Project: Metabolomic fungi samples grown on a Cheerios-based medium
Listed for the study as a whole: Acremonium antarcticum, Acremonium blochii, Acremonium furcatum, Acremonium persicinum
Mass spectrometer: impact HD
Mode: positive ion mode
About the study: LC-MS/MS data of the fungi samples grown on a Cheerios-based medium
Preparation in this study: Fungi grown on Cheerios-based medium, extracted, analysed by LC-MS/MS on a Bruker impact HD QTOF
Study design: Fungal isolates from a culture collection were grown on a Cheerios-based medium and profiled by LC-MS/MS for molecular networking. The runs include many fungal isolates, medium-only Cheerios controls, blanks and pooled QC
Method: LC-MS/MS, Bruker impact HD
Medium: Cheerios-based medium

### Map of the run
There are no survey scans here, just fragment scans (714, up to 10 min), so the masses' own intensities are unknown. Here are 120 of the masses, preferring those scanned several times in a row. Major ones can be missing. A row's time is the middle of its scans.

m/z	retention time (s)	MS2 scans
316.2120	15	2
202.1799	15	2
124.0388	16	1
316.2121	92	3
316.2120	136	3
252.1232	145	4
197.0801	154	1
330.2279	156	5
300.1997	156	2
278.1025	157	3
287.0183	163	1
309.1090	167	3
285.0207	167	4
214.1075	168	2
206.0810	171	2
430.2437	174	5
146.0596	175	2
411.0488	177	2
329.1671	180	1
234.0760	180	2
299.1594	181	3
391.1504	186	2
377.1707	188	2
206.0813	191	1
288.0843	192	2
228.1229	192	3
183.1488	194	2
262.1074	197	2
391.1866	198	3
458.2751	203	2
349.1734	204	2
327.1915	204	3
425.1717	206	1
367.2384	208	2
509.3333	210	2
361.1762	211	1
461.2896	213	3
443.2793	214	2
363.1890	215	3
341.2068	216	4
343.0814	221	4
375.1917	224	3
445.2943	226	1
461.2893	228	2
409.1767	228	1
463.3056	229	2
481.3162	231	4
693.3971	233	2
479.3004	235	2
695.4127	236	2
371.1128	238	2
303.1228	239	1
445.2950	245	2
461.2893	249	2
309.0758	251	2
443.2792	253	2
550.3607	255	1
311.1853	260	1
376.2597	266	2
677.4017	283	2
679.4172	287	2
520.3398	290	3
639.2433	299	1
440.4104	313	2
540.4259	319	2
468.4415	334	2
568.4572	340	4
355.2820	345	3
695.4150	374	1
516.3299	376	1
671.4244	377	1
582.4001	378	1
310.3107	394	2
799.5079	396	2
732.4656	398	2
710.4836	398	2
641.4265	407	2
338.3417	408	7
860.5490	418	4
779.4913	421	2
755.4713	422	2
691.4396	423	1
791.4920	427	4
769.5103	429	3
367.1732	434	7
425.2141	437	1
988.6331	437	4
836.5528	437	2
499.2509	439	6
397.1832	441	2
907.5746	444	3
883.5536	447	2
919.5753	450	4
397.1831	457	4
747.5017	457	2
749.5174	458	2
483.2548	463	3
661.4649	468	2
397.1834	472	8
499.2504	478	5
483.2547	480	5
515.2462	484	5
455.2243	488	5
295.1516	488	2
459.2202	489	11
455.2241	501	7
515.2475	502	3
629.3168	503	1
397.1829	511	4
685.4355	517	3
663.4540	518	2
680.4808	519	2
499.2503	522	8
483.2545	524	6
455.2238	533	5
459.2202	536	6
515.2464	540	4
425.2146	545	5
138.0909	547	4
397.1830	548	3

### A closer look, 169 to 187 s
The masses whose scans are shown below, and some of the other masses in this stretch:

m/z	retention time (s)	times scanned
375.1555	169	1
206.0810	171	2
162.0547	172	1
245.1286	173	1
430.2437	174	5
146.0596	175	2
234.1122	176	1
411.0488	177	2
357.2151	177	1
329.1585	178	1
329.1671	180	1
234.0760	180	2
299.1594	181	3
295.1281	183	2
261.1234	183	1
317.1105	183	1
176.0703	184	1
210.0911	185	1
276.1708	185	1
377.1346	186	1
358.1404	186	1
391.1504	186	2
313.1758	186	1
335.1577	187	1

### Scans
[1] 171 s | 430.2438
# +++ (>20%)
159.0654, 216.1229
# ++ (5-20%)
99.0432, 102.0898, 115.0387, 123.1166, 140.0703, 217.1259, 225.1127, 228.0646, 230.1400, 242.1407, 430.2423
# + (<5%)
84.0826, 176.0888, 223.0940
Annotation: [M+H]+ of C21H35NO8, probably COC(=O)CCC(=O)OCCN1C(C)(C)CC(OC(=O)CCC(=O)OC)CC1(C)C. Estimated probability 0.76. Likely class: Carboxylic acids and derivatives.
Ranked candidates for C21H35NO8 [M+H]+: COC(=O)CCC(=O)OCCN1C(C)(C)CC(OC(=O)CCC(=O)OC)CC1(C)C 0.76; none of these 0.24
Peaks: 99.0432 C5H7O2+; 115.0387 C5H7O3+ (piece *C(=O)CCC(=O)OC); 123.1166 C9H15+; 140.0703 C7H10NO2+; 159.0654 C7H11O4+ (piece *CCOC(=O)CCC(=O)OC); 216.1229 C10H18NO4+; 228.0646 C13H10NO3+; 430.2423 C21H36NO8+ precursor

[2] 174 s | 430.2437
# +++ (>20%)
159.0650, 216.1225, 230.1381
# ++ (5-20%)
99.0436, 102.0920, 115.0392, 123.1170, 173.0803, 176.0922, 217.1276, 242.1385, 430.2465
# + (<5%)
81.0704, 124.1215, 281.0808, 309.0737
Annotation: [M+H]+ of C21H35NO8, probably COC(=O)CCC(=O)OCCN1C(C)(C)CC(OC(=O)CCC(=O)OC)CC1(C)C. Estimated probability 0.75.
Ranked candidates for C21H35NO8 [M+H]+: COC(=O)CCC(=O)OCCN1C(C)(C)CC(OC(=O)CCC(=O)OC)CC1(C)C 0.75; none of these 0.25
Peaks: 81.0704 C6H9+; 99.0436 C5H7O2+; 102.0920 C5H12NO+; 115.0392 C5H7O3+ (piece *C(=O)CCC(=O)OC); 123.1170 C9H15+; 159.0650 C7H11O4+ (piece *CCOC(=O)CCC(=O)OC); 173.0803 C8H13O4+; 176.0922 C7H14NO4+; 216.1225 C10H18NO4+; 230.1381 C11H20NO4+; 242.1385 C12H20NO4+ (C9H16O4 lost); 430.2465 C21H36NO8+ precursor

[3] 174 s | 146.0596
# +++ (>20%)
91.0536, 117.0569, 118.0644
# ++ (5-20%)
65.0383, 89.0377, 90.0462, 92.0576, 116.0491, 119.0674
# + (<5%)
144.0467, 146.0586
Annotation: Composition C9H8NO+; not identified further. Estimated probability 1.00.
Peaks: 65.0383 C5H5+ (C4H3NO lost); 89.0377 C7H5+ (C2H3NO lost); 91.0536 C7H7+ (C2HNO lost); 116.0491 C8H6N+ (CH2O lost); 117.0569 C8H7N+•; 118.0644 C8H8N+ (CO lost); 146.0586 C9H8NO+ precursor

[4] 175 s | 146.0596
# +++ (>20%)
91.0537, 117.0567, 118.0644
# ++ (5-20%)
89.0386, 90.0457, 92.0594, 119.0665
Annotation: Composition C9H8NO+; not identified further. Estimated probability 1.00.
Peaks: 89.0386 C7H5+ (C2H3NO lost); 91.0537 C7H7+ (C2HNO lost); 117.0567 C8H7N+•; 118.0644 C8H8N+ (CO lost)

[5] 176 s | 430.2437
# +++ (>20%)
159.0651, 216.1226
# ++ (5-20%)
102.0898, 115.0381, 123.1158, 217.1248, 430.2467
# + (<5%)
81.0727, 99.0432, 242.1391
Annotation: [M+H]+ of C21H35NO8, probably COC(=O)CCC(=O)OCCN1C(C)(C)CC(OC(=O)CCC(=O)OC)CC1(C)C. Estimated probability 0.78.
Ranked candidates for C21H35NO8 [M+H]+: COC(=O)CCC(=O)OCCN1C(C)(C)CC(OC(=O)CCC(=O)OC)CC1(C)C 0.78; none of these 0.22
Peaks: 115.0381 C5H7O3+ (piece *C(=O)CCC(=O)OC); 123.1158 C9H15+; 159.0651 C7H11O4+ (piece *CCOC(=O)CCC(=O)OC); 216.1226 C10H18NO4+; 430.2467 C21H36NO8+ precursor

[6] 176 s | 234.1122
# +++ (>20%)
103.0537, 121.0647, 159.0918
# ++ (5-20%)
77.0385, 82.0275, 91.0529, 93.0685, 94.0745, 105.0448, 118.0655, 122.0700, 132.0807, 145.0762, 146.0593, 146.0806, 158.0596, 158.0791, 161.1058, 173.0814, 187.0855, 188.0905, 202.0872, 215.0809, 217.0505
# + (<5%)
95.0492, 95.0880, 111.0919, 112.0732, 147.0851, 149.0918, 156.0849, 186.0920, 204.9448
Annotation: Composition C13H16NO3+; not identified further. Estimated probability 0.92.
Peaks: 77.0385 C6H5+ (C7H11NO3 lost); 95.0492 C6H7O+ (C7H9NO2 lost); 103.0537 C8H7+ (C5H9NO3 lost); 118.0655 C8H8N+ (C5H8O3 lost); 121.0647 C8H9O+ (C5H7NO2 lost); 132.0807 C9H10N+ (C4H6O3 lost); 146.0593 C9H8NO+ (C4H8O2 lost); 158.0596 C10H8NO+ (C3H8O2 lost)

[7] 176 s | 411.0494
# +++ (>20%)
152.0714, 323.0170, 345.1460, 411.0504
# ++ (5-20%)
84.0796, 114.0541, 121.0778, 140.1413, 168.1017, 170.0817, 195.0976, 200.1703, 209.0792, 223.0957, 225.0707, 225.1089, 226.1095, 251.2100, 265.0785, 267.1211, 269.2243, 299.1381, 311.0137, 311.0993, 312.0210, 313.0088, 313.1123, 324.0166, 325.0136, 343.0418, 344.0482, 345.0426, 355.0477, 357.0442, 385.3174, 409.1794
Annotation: Low-mass fragments fit 168.1017 C9H14NO2+, 114.0541 C5H8NO2+.

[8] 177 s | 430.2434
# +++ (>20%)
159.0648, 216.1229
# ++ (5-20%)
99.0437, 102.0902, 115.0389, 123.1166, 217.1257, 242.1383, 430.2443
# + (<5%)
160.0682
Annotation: [M+H]+ of C21H35NO8, probably COC(=O)CCC(=O)OCCN1C(C)(C)CC(OC(=O)CCC(=O)OC)CC1(C)C. Estimated probability 0.78. Likely class: Carboxylic acids and derivatives.
Ranked candidates for C21H35NO8 [M+H]+: COC(=O)CCC(=O)OCCN1C(C)(C)CC(OC(=O)CCC(=O)OC)CC1(C)C 0.78; none of these 0.22
Peaks: 99.0437 C5H7O2+; 102.0902 C5H12NO+; 115.0389 C5H7O3+ (piece *C(=O)CCC(=O)OC); 123.1166 C9H15+; 159.0648 C7H11O4+ (piece *CCOC(=O)CCC(=O)OC); 216.1229 C10H18NO4+; 242.1383 C12H20NO4+ (C9H16O4 lost); 430.2443 C21H36NO8+ precursor

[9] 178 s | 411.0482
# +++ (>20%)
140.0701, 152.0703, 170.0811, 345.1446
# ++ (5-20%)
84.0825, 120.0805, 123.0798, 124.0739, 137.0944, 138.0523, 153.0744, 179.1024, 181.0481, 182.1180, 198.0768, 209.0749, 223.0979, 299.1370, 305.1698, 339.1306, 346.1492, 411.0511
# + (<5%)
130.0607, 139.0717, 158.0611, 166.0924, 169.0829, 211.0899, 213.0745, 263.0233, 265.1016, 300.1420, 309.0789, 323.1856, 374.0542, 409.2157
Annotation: Low-mass fragments fit 170.0811 C8H12NO3+, 152.0703 C8H10NO2+, 140.0701 C7H10NO2+, 120.0805 C8H10N+.

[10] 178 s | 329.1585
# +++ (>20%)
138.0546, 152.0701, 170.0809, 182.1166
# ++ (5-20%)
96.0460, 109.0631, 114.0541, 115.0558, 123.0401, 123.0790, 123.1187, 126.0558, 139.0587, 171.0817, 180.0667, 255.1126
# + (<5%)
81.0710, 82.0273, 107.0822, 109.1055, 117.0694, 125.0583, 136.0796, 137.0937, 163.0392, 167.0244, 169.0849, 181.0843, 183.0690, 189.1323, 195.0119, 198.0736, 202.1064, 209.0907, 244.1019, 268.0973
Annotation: Low-mass fragments fit 170.0809 C8H12NO3+, 152.0701 C8H10NO2+, 138.0546 C7H8NO2+, 114.0541 C5H8NO2+.

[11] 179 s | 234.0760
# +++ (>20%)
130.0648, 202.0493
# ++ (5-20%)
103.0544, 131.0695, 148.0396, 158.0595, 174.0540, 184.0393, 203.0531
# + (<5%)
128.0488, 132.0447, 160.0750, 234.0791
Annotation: Likely formula C12H11NO4 ([M+H]+, ion C12H12NO4+). Estimated probability 0.94. Likely class: Benzene and substituted derivatives.
Peaks: 103.0544 C8H7+ (C4H5NO4 lost); 128.0488 C9H6N+ (C3H6O4 lost); 130.0648 C9H8N+ (C3H4O4 lost); 148.0396 C8H6NO2+ (C4H6O2 lost); 158.0595 C10H8NO+ (C2H4O3 lost); 174.0540 C10H8NO2+ (C2H4O2 lost); 184.0393 C11H6NO2+; 202.0493 C11H8NO3+ (CH4O lost)

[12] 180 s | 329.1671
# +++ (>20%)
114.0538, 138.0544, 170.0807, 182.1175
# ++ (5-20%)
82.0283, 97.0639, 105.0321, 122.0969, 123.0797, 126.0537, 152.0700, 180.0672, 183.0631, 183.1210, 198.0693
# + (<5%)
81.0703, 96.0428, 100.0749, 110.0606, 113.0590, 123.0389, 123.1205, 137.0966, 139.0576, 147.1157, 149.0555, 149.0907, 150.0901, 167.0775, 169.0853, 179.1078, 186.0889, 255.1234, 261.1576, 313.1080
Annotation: Low-mass fragments fit 82.0283 C4H4NO+.

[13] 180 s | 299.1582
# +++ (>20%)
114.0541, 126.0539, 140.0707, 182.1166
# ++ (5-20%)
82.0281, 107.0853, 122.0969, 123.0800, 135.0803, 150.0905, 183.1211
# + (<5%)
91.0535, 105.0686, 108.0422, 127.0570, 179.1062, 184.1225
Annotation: Low-mass fragments fit 135.0803 C9H11O+, 114.0541 C5H8NO2+, 107.0853 C8H11+, 82.0281 C4H4NO+.

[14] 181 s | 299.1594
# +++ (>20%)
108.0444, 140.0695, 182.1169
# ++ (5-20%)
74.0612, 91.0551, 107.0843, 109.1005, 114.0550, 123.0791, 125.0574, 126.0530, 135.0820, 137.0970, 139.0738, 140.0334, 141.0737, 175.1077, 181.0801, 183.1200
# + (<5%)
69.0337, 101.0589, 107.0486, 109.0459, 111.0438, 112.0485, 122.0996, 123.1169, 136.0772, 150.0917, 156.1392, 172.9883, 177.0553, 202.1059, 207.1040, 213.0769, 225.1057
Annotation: Low-mass fragments fit 140.0334 C6H6NO3+, 114.0550 C5H8NO2+, 109.1005 C8H13+, 108.0444 C6H6NO+.

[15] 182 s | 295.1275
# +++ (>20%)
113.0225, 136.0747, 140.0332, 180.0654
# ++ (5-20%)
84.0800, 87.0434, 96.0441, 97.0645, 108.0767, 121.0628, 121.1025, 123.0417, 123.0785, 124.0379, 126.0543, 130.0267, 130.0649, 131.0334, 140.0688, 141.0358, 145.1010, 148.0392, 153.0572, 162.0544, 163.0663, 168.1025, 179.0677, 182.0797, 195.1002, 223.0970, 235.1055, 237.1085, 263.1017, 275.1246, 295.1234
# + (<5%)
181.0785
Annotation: Losses from the precursor: CH4O to 263.1017. Low-mass fragments fit 130.0649 C9H8N+, 126.0543 C6H8NO2+, 113.0225 C5H5O3+, 97.0645 C6H9O+, 96.0441 C5H6NO+, 87.0434 C4H7O2+, 84.0800 C5H10N+.

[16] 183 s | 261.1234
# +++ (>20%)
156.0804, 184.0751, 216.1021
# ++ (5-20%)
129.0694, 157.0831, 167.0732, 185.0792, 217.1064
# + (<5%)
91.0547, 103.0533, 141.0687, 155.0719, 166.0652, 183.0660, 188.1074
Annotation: Losses from the precursor: CH3NO to 216.1021. Ranked ion formulas (unconfirmed): C14H17N2O3+, score 0.80. Under C14H17N2O3+: assigned product ions: 216.1021 C13H14NO2+, 188.1074 C12H14NO+, 184.0751 C12H10NO+, 166.0652 C12H8N+, 156.0804 C11H10N+, 129.0694 C10H9+.

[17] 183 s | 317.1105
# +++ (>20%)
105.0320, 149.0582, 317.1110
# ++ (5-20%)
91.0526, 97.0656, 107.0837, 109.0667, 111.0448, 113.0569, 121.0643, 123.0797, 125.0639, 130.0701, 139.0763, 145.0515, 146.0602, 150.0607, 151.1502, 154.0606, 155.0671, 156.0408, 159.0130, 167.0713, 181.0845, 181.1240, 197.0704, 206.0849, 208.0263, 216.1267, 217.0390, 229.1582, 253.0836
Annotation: Low-mass fragments fit 154.0606 C6H8N3O2+, 121.0643 C8H9O+.

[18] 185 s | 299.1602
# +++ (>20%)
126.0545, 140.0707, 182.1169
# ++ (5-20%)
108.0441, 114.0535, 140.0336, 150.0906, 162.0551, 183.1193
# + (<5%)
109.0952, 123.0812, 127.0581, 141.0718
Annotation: Ranked ion formulas (unconfirmed): C14H23N2O5+, score 0.61. Top candidate: [M+H]+ of C14H22N2O5. Under C14H23N2O5+: peaks explained: 182.1169 C10H16NO2+, 162.0551 C9H8NO2+, 150.0906 C9H12NO+, 140.0707 C7H10NO2+, 140.0336 C6H6NO3+, 126.0545 C6H8NO2+, 108.0441 C6H6NO+.

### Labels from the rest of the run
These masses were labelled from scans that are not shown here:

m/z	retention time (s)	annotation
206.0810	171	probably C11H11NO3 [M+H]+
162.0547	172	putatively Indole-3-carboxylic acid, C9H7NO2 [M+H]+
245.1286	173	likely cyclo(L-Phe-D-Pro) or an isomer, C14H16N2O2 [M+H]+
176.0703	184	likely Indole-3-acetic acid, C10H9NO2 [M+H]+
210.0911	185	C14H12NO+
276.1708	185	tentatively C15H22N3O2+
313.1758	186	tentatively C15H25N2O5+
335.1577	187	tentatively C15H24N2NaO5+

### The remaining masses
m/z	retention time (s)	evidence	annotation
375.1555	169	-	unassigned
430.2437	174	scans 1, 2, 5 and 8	likely COC(=O)CCC(=O)OCCN1C(C)(C)CC(OC(=O)CCC(=O)OC)CC1(C)C, C21H35NO8 [M+H]+, usually a lab contaminant
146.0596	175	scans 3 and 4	C9H8NO+
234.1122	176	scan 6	C13H16NO3+
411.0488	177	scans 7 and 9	unassigned
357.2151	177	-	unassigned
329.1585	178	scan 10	unassigned
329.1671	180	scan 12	unassigned
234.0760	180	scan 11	probably C12H11NO4 [M+H]+
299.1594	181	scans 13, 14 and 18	unassigned
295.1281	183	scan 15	unassigned
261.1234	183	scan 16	unassigned
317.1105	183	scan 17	unassigned
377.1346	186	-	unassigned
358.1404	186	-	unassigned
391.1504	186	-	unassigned